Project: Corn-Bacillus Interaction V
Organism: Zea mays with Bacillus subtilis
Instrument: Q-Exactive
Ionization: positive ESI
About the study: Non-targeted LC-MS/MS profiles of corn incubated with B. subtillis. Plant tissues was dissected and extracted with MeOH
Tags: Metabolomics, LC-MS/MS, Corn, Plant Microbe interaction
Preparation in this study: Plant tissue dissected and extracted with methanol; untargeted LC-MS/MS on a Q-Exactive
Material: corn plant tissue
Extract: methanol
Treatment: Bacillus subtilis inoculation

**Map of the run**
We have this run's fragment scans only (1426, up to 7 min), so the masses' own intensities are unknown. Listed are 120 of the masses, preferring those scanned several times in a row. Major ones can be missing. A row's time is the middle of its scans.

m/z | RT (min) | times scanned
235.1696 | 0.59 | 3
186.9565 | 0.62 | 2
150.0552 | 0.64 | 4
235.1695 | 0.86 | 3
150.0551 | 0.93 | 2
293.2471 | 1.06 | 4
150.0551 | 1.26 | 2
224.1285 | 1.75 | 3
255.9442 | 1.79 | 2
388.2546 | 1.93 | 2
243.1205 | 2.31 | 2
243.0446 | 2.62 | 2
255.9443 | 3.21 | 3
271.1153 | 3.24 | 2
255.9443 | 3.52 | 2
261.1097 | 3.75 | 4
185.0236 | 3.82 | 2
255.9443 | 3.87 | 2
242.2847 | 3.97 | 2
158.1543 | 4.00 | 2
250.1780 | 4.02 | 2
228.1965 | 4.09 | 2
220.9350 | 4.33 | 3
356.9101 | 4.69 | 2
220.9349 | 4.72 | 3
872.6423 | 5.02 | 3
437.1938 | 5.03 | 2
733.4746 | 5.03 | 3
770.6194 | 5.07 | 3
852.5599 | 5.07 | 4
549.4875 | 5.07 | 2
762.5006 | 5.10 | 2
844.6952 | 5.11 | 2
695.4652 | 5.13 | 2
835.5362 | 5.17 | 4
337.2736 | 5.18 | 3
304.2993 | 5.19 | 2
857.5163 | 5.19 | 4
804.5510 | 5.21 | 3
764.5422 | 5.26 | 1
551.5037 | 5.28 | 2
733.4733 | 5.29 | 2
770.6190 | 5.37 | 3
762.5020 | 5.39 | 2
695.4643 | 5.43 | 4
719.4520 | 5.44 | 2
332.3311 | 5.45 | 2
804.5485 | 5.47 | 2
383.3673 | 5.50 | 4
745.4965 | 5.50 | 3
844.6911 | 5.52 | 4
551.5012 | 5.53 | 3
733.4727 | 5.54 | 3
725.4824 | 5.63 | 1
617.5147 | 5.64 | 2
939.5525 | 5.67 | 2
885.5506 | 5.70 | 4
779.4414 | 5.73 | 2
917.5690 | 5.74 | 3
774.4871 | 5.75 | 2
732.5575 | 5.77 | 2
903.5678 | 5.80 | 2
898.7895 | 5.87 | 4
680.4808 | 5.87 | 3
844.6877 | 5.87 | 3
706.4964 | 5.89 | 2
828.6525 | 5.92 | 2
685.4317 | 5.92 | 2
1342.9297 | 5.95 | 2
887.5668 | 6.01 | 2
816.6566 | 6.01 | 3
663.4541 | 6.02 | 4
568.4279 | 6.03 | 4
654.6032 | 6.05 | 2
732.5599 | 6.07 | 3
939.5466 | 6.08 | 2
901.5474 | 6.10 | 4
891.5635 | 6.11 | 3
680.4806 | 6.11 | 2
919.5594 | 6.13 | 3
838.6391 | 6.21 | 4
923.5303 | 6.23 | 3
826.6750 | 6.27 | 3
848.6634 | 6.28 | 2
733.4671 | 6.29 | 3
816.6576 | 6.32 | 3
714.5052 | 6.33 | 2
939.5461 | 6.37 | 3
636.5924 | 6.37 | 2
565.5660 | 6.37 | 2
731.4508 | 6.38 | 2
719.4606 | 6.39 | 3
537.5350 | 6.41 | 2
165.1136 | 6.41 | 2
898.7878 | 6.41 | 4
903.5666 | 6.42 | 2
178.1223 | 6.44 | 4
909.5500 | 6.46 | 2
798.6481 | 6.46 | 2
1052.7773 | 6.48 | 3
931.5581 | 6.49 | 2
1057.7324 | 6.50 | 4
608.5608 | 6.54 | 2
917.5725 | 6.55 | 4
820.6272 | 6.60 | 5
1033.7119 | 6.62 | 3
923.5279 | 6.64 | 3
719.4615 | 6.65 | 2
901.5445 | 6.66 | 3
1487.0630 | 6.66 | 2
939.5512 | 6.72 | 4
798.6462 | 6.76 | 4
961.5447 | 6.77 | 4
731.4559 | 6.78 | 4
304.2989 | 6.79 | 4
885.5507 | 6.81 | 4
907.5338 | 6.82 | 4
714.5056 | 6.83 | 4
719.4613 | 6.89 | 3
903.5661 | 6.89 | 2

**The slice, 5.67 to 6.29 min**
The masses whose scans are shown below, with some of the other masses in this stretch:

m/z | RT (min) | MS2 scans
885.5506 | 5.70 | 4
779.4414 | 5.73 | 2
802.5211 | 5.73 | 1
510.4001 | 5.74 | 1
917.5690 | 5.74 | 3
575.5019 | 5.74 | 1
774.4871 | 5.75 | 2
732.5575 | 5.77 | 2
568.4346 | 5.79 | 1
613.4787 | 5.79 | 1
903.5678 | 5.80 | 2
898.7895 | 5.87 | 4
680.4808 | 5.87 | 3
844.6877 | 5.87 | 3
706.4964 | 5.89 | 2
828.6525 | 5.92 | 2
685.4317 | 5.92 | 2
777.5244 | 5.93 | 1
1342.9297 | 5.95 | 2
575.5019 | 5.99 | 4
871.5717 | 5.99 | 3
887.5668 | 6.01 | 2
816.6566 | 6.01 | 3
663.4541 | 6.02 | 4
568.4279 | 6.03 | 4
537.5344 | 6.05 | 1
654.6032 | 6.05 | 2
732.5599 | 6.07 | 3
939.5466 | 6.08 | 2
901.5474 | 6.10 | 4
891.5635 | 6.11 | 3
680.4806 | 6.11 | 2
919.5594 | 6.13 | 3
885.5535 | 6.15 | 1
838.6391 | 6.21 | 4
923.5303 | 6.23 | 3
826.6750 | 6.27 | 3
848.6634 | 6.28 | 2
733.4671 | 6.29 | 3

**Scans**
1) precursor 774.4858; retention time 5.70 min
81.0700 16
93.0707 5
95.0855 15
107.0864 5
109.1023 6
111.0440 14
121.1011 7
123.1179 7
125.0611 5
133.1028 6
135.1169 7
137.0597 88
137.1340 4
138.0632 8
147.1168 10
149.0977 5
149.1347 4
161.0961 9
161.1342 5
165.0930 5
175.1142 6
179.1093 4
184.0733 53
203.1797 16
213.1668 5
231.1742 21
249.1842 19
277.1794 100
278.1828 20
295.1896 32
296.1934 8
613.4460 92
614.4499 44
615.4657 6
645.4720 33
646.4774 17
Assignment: Fragments with one fitting formula: 147.1168 C11H15+, 135.1169 C10H15+, 121.1011 C9H13+, 107.0864 C8H11+, 95.0855 C7H11+, 81.0700 C6H9+. No confident formula. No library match.

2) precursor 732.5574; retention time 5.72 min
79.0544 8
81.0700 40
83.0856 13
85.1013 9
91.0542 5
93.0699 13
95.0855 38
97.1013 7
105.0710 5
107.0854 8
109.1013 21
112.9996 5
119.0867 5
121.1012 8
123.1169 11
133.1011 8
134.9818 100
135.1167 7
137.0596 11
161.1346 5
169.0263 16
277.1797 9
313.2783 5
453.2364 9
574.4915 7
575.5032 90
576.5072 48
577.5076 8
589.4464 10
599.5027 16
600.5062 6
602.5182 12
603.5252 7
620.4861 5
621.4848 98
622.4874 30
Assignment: Best ion formula, uncertain: C40H79NO8P+. Estimated probability 0.76.
Peaks: 621.4848 = C34H70O7P+ | 599.5027 = C39H67O4+ | 575.5032 = C37H67O4+ | 277.1797 = C17H25O3+ | 169.0263 = C4H10O5P+ | 137.0596 = C8H9O2+ | 135.1167 = C10H15+ | 133.1011 = C10H13+ | 123.1169 = C9H15+ | 121.1012 = C9H13+ | 112.9996 = CH6O4P+ | 109.1013 = C8H13+ | 107.0854 = C8H11+ | 97.1013 = C7H13+ | 95.0855 = C7H11+ | 93.0699 = C7H9+ | 91.0542 = C7H7+ | 85.1013 = C6H13+ | 83.0856 = C6H11+ | 81.0700 = C6H9+ | 79.0544 = C6H7+

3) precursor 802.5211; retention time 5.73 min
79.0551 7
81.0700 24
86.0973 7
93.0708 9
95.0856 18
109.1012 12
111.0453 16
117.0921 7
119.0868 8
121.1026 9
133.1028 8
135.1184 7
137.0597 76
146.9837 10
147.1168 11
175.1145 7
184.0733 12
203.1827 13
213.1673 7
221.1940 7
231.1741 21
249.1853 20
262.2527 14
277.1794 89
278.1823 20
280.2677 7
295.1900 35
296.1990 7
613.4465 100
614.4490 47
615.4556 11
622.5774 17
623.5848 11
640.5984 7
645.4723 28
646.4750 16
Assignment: Fragments with one fitting formula: 147.1168 C11H15+, 109.1012 C8H13+, 95.0856 C7H11+, 93.0708 C7H9+, 86.0973 C5H12N+, 81.0700 C6H9+, 79.0551 C6H7+. No confident formula. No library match.

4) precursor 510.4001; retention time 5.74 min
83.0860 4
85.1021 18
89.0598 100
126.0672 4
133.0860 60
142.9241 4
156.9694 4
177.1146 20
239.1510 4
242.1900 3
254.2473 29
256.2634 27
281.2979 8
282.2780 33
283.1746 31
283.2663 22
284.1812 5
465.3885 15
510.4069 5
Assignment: Best ion formula, uncertain: C26H56NO8+. Estimated probability 0.51.
Peaks: 283.1746 = C12H27O7+ | 256.2634 = C16H34NO+ | 254.2473 = C16H32NO+ | 177.1146 = C11H15NO+• | 133.0860 = C6H13O3+ | 89.0598 = C4H9O2+ | 85.1021 = C6H13+ | 83.0860 = C6H11+

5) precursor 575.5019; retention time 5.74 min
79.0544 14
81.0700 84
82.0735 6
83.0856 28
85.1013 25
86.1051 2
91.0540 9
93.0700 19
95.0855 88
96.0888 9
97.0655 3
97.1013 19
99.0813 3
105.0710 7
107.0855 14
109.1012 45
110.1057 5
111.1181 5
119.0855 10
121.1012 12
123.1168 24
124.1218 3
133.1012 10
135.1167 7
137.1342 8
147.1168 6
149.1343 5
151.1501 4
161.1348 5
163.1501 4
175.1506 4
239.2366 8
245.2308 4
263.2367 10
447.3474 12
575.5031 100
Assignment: Formula candidates: C37H67O4+ 0.55. Assuming C37H67O4+: fragments: 447.3474 C28H47O4+, 263.2367 C18H31O+, 239.2366 C16H31O+, 147.1168 C11H15+, 135.1167 C10H15+, 133.1012 C10H13+, 123.1168 C9H15+, 121.1012 C9H13+, 119.0855 C9H11+, 109.1012 C8H13+, 107.0855 C8H11+, 97.1013 C7H13+, 95.0855 C7H11+, 93.0700 C7H9+, 91.0540 C7H7+, 85.1013 C6H13+, 83.0856 C6H11+, 81.0700 C6H9+, 79.0544 C6H7+. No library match.

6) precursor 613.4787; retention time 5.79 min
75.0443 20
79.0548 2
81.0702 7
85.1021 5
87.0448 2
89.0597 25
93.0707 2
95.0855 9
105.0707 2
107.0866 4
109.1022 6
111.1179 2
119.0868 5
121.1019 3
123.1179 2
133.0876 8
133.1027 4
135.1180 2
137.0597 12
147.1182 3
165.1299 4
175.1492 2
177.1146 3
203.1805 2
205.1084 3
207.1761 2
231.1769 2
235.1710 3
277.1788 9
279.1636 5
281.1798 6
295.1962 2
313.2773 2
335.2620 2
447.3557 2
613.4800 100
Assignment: Best ion formula, uncertain: C39H65O5+. A better scan would help confirm this. Estimated probability 0.68.
Peaks: 613.4800 = precursor | 277.1788 = C17H25O3+ | 205.1084 = C9H17O5+ | 203.1805 = C15H23+ | 175.1492 = C13H19+ | 137.0597 = C8H9O2+ | 121.1019 = C9H13+ | 111.1179 = C8H15+ | 109.1022 = C8H13+ | 107.0866 = C8H11+ | 105.0707 = C8H9+ | 95.0855 = C7H11+ | 93.0707 = C7H9+ | 87.0448 = C4H7O2+ | 85.1021 = C6H13+ | 81.0702 = C6H9+ | 79.0548 = C6H7+ | 75.0443 = C3H7O2+

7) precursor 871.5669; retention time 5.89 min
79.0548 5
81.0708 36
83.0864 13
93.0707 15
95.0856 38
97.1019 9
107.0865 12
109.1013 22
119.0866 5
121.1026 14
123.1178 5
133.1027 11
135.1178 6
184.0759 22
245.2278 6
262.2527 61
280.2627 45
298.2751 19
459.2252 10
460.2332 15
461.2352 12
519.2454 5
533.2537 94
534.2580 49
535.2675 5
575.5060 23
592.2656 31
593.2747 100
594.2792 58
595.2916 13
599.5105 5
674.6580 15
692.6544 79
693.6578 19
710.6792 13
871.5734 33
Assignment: Fragments with one fitting formula: 135.1178 C10H15+, 123.1178 C9H15+, 109.1013 C8H13+, 107.0865 C8H11+, 97.1019 C7H13+, 95.0856 C7H11+, 93.0707 C7H9+, 83.0864 C6H11+, 81.0708 C6H9+, 79.0548 C6H7+. No confident formula. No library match.

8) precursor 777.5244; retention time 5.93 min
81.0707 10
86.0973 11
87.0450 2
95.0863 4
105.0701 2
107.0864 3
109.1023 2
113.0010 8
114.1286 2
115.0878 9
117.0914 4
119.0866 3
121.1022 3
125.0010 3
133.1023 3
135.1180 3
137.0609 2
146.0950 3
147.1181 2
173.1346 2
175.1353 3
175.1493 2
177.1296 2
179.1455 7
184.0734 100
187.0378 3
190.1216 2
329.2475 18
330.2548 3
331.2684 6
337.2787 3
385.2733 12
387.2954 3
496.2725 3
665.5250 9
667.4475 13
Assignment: Fragments with one fitting formula: 86.0973 C5H12N+, 81.0707 C6H9+. No confident formula. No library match.

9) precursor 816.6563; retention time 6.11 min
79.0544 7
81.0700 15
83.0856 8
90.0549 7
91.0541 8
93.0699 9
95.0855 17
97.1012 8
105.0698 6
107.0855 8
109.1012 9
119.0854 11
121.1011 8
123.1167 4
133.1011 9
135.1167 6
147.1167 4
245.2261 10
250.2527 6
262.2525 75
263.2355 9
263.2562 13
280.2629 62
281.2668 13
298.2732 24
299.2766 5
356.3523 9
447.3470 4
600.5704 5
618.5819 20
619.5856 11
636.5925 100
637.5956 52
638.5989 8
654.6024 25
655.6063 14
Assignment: A weak lead: HexCer 40:1;O4, C46H89NO10, [M+H]+. Estimated probability 0.66.
Peaks: 655.6063 = C44H79O3+ | 654.6024 = C40H80NO5+ | 637.5956 = C44H77O2+ | 636.5925 = C40H78NO4+ | 618.5819 = C40H76NO3+ | 447.3470 = C28H47O4+ | 356.3523 = C22H46NO2+ | 298.2732 = C18H36NO2+ | 280.2629 = C18H34NO+ | 263.2355 = C18H31O+ | 262.2525 = C18H32N+ | 250.2527 = C17H32N+ | 245.2261 = C18H29+ | 135.1167 = C10H15+ | 133.1011 = C10H13+ | 123.1167 = C9H15+ | 121.1011 = C9H13+ | 119.0854 = C9H11+ | 109.1012 = C8H13+ | 107.0855 = C8H11+ | 105.0698 = C8H9+ | 97.1012 = C7H13+ | 95.0855 = C7H11+ | 93.0699 = C7H9+ | 91.0541 = C7H7+ | 90.0549 = C3H8NO2+ | 83.0856 = C6H11+ | 81.0700 = C6H9+ | 79.0544 = C6H7+

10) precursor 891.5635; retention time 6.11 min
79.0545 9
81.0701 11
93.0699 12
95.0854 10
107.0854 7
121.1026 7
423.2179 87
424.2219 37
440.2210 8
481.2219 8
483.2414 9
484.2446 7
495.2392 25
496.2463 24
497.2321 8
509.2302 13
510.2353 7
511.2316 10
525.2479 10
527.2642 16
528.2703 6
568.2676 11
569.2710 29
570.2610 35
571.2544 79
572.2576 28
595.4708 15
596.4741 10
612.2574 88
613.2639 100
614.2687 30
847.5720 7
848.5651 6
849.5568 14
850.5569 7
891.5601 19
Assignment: Fragments with one fitting formula: 107.0854 C8H11+, 95.0854 C7H11+, 93.0699 C7H9+, 81.0701 C6H9+, 79.0545 C6H7+. No confident formula. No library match.

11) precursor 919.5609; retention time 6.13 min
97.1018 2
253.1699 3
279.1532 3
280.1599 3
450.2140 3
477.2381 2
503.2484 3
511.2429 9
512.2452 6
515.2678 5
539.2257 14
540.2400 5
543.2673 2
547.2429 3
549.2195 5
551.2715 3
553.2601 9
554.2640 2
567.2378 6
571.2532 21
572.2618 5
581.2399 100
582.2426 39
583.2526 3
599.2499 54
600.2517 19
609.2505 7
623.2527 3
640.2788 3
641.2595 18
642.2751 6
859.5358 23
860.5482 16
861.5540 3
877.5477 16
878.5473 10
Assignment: Best ion formula, uncertain: C55H75N4O8+. A better scan would help confirm this. Estimated probability 0.69.
Peaks: 878.5473 = C54H74N2O8+• | 877.5477 = C53H73N4O7+ loss of C2H2O | 859.5358 = C53H71N4O6+ loss of C2H4O2 | 641.2595 = C35H37N4O8+ | 609.2505 = C37H37O8+ | 599.2499 = C33H35N4O7+ | 581.2399 = C33H33N4O6+ | 572.2618 = C34H38NO7+ | 571.2532 = C32H35N4O6+ | 567.2378 = C35H35O7+ | 553.2601 = C35H37O6+ | 540.2400 = C33H34NO6+ | 539.2257 = C28H33N3O8+• | 512.2452 = C32H34NO5+ | 511.2429 = C28H35N2O7+

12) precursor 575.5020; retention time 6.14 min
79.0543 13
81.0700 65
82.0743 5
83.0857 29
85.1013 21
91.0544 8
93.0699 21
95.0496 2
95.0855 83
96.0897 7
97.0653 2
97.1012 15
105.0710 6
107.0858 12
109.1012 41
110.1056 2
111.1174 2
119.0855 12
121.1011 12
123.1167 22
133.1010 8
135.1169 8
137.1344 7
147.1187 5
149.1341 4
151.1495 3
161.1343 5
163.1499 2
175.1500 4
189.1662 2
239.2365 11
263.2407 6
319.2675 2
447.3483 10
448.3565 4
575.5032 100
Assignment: Formula candidates: C37H67O4+ 0.56. Assuming C37H67O4+: assigned product ions: 447.3483 C28H47O4+, 239.2365 C16H31O+, 135.1169 C10H15+, 133.1010 C10H13+, 123.1167 C9H15+, 121.1011 C9H13+, 119.0855 C9H11+, 109.1012 C8H13+, 107.0858 C8H11+, 97.1012 C7H13+, 95.0855 C7H11+, 93.0699 C7H9+, 91.0544 C7H7+, 85.1013 C6H13+, 83.0857 C6H11+, 81.0700 C6H9+, 79.0543 C6H7+. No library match.

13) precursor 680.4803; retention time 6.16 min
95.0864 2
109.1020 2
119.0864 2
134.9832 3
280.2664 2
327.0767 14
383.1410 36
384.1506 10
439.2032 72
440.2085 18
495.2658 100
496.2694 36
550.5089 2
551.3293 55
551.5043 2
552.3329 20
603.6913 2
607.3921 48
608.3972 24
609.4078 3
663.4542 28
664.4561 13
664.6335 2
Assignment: [M+NH4]+ of C42H63O4P, probably Tris(2,4-di-tert-butylphenyl)phosphate, CC(C)(C)c1ccc(OP(=O)(Oc2ccc(C(C)(C)C)cc2C(C)(C)C)Oc2ccc(C(C)(C)C)cc2C(C)(C)C)c(C(C)(C)C)c1. Estimated probability 0.85.
Peaks: 663.4542 = C42H64O4P+ loss of NH3 | 607.3921 = C38H56O4P+ loss of C4H11N | 551.3293 = C34H48O4P+ | 495.2658 = C30H40O4P+ | 439.2032 = C26H32O4P+ | 384.1506 = C22H25O4P+• | 383.1410 = C22H24O4P+ | 327.0767 = C18H16O4P+
Structure candidates for C42H63O4P [M+NH4]+, most likely first: Tris(2,4-di-tert-butylphenyl)phosphate, CC(C)(C)c1ccc(OP(=O)(Oc2ccc(C(C)(C)C)cc2C(C)(C)C)Oc2ccc(C(C)(C)C)cc2C(C)(C)C)c(C(C)(C)C)c1, p=85% | none of these, p=15%

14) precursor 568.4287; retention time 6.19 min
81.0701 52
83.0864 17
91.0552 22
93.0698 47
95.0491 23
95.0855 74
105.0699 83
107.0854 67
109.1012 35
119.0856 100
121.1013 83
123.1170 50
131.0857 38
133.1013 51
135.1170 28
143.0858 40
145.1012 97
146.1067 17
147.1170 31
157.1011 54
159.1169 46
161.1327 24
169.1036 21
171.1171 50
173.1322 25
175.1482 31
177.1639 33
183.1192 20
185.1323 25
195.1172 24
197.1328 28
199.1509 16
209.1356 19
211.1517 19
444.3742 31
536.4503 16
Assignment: Fragments with one fitting formula: 173.1322 C13H17+, 171.1171 C13H15+, 161.1327 C12H17+, 159.1169 C12H15+, 157.1011 C12H13+, 147.1170 C11H15+, 145.1012 C11H13+, 143.0858 C11H11+, 135.1170 C10H15+, 133.1013 C10H13+, 131.0857 C10H11+, 123.1170 C9H15+, 121.1013 C9H13+, 119.0856 C9H11+, 109.1012 C8H13+, 107.0854 C8H11+, 105.0699 C8H9+, 95.0855 C7H11+, 93.0698 C7H9+, 91.0552 C7H7+, 83.0864 C6H11+, 81.0701 C6H9+. Formula candidates: C36H59NO2P+ 0.09. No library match.

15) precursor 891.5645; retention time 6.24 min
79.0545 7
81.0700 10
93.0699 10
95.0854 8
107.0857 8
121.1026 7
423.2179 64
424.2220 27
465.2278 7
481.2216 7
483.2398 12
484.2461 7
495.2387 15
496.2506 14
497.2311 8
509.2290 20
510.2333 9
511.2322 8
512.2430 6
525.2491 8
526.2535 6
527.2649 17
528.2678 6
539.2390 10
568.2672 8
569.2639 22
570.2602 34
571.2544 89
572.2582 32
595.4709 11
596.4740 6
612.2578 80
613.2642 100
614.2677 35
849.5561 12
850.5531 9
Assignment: Mass differences fit C2H2O to 849.5561. Fragments with one fitting formula: 107.0857 C8H11+, 95.0854 C7H11+, 93.0699 C7H9+, 81.0700 C6H9+, 79.0545 C6H7+. No confident formula. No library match.

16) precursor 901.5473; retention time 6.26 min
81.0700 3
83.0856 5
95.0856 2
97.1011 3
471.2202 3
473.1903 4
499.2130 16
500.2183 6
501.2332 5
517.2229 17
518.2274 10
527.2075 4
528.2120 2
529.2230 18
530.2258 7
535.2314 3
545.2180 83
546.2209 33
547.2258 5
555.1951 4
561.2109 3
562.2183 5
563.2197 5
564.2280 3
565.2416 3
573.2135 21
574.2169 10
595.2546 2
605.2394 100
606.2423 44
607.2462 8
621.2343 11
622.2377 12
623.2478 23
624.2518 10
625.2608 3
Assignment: Ion C55H73N4O7+, likely [M+H]+ of C55H72N4O7; structure open. Estimated probability 0.80. Class: Tetrapyrroles and derivatives.
Peaks: 623.2478 = C35H35N4O7+ | 621.2343 = C35H33N4O7+ | 605.2394 = C35H33N4O6+ | 573.2135 = C34H29N4O5+ | 563.2197 = C34H31N2O6+ | 545.2180 = C33H29N4O4+ | 518.2274 = C29H32N3O6+ | 501.2332 = C25H33N4O7+ | 83.0856 = C6H11+

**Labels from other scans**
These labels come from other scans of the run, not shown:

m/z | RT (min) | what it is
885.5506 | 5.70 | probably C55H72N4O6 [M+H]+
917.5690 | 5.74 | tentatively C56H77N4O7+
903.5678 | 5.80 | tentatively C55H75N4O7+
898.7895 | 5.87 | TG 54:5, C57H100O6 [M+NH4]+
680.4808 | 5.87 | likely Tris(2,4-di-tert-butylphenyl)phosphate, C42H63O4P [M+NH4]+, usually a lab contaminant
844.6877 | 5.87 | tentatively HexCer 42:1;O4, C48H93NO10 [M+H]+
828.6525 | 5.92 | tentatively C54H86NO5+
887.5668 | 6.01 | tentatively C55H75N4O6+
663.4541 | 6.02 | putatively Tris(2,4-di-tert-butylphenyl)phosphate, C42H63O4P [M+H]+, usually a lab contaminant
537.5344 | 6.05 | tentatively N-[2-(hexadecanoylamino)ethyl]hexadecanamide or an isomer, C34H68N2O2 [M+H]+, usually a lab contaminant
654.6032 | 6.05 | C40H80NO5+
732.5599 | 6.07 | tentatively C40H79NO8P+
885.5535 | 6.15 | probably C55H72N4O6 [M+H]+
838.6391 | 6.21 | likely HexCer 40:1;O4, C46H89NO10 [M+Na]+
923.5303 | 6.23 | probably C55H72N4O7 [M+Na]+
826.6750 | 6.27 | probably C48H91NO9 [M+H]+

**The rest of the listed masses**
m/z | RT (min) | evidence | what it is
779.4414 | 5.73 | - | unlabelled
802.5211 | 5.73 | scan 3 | unlabelled
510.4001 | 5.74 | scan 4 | tentatively C26H56NO8+
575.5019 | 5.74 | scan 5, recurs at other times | unlabelled (perhaps background, or a peak's tail)
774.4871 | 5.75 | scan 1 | unlabelled
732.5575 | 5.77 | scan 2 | tentatively C40H79NO8P+
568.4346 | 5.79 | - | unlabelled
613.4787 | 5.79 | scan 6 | tentatively C39H65O5+
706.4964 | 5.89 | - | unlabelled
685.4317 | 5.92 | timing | probably [M+Na]+ of the molecule that gives 680.4808 (likely Tris(2,4-di-tert-butylphenyl)phosphate), usually a lab contaminant
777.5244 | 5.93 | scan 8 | unlabelled
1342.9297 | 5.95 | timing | probably [2M+NH4]+ of the molecule that gives 663.4541 (putatively Tris(2,4-di-tert-butylphenyl)phosphate), usually a lab contaminant
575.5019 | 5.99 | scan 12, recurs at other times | unlabelled (perhaps background, or a peak's tail)
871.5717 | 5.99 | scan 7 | unlabelled
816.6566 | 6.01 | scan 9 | tentatively HexCer 40:1;O4, C46H89NO10 [M+H]+
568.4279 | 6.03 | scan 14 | unlabelled
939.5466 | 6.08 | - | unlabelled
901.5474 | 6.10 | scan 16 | probably C55H72N4O7 [M+H]+
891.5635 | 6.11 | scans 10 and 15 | unlabelled
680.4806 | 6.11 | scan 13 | likely Tris(2,4-di-tert-butylphenyl)phosphate, C42H63O4P [M+NH4]+, usually a lab contaminant
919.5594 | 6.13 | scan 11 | tentatively C55H75N4O8+
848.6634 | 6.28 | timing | probably [M+Na]+ of the molecule that gives 826.6750 (C48H91NO9)
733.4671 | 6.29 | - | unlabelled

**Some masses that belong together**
- At 5.87 min, 2 masses probably come from one molecule, likely Tris(2,4-di-tert-butylphenyl)phosphate (C42H63O4P), usually a lab contaminant: 680.4808 [M+NH4]+ and 685.4317 [M+Na]+.
- At 6.02 min, 2 masses probably come from one molecule, putatively Tris(2,4-di-tert-butylphenyl)phosphate (C42H63O4P), usually a lab contaminant: 663.4541 [M+H]+ and 1342.9297 [2M+NH4]+.
- At 6.27 min, 2 masses probably come from one molecule, C48H91NO9: 826.6750 [M+H]+ and 848.6634 [M+Na]+.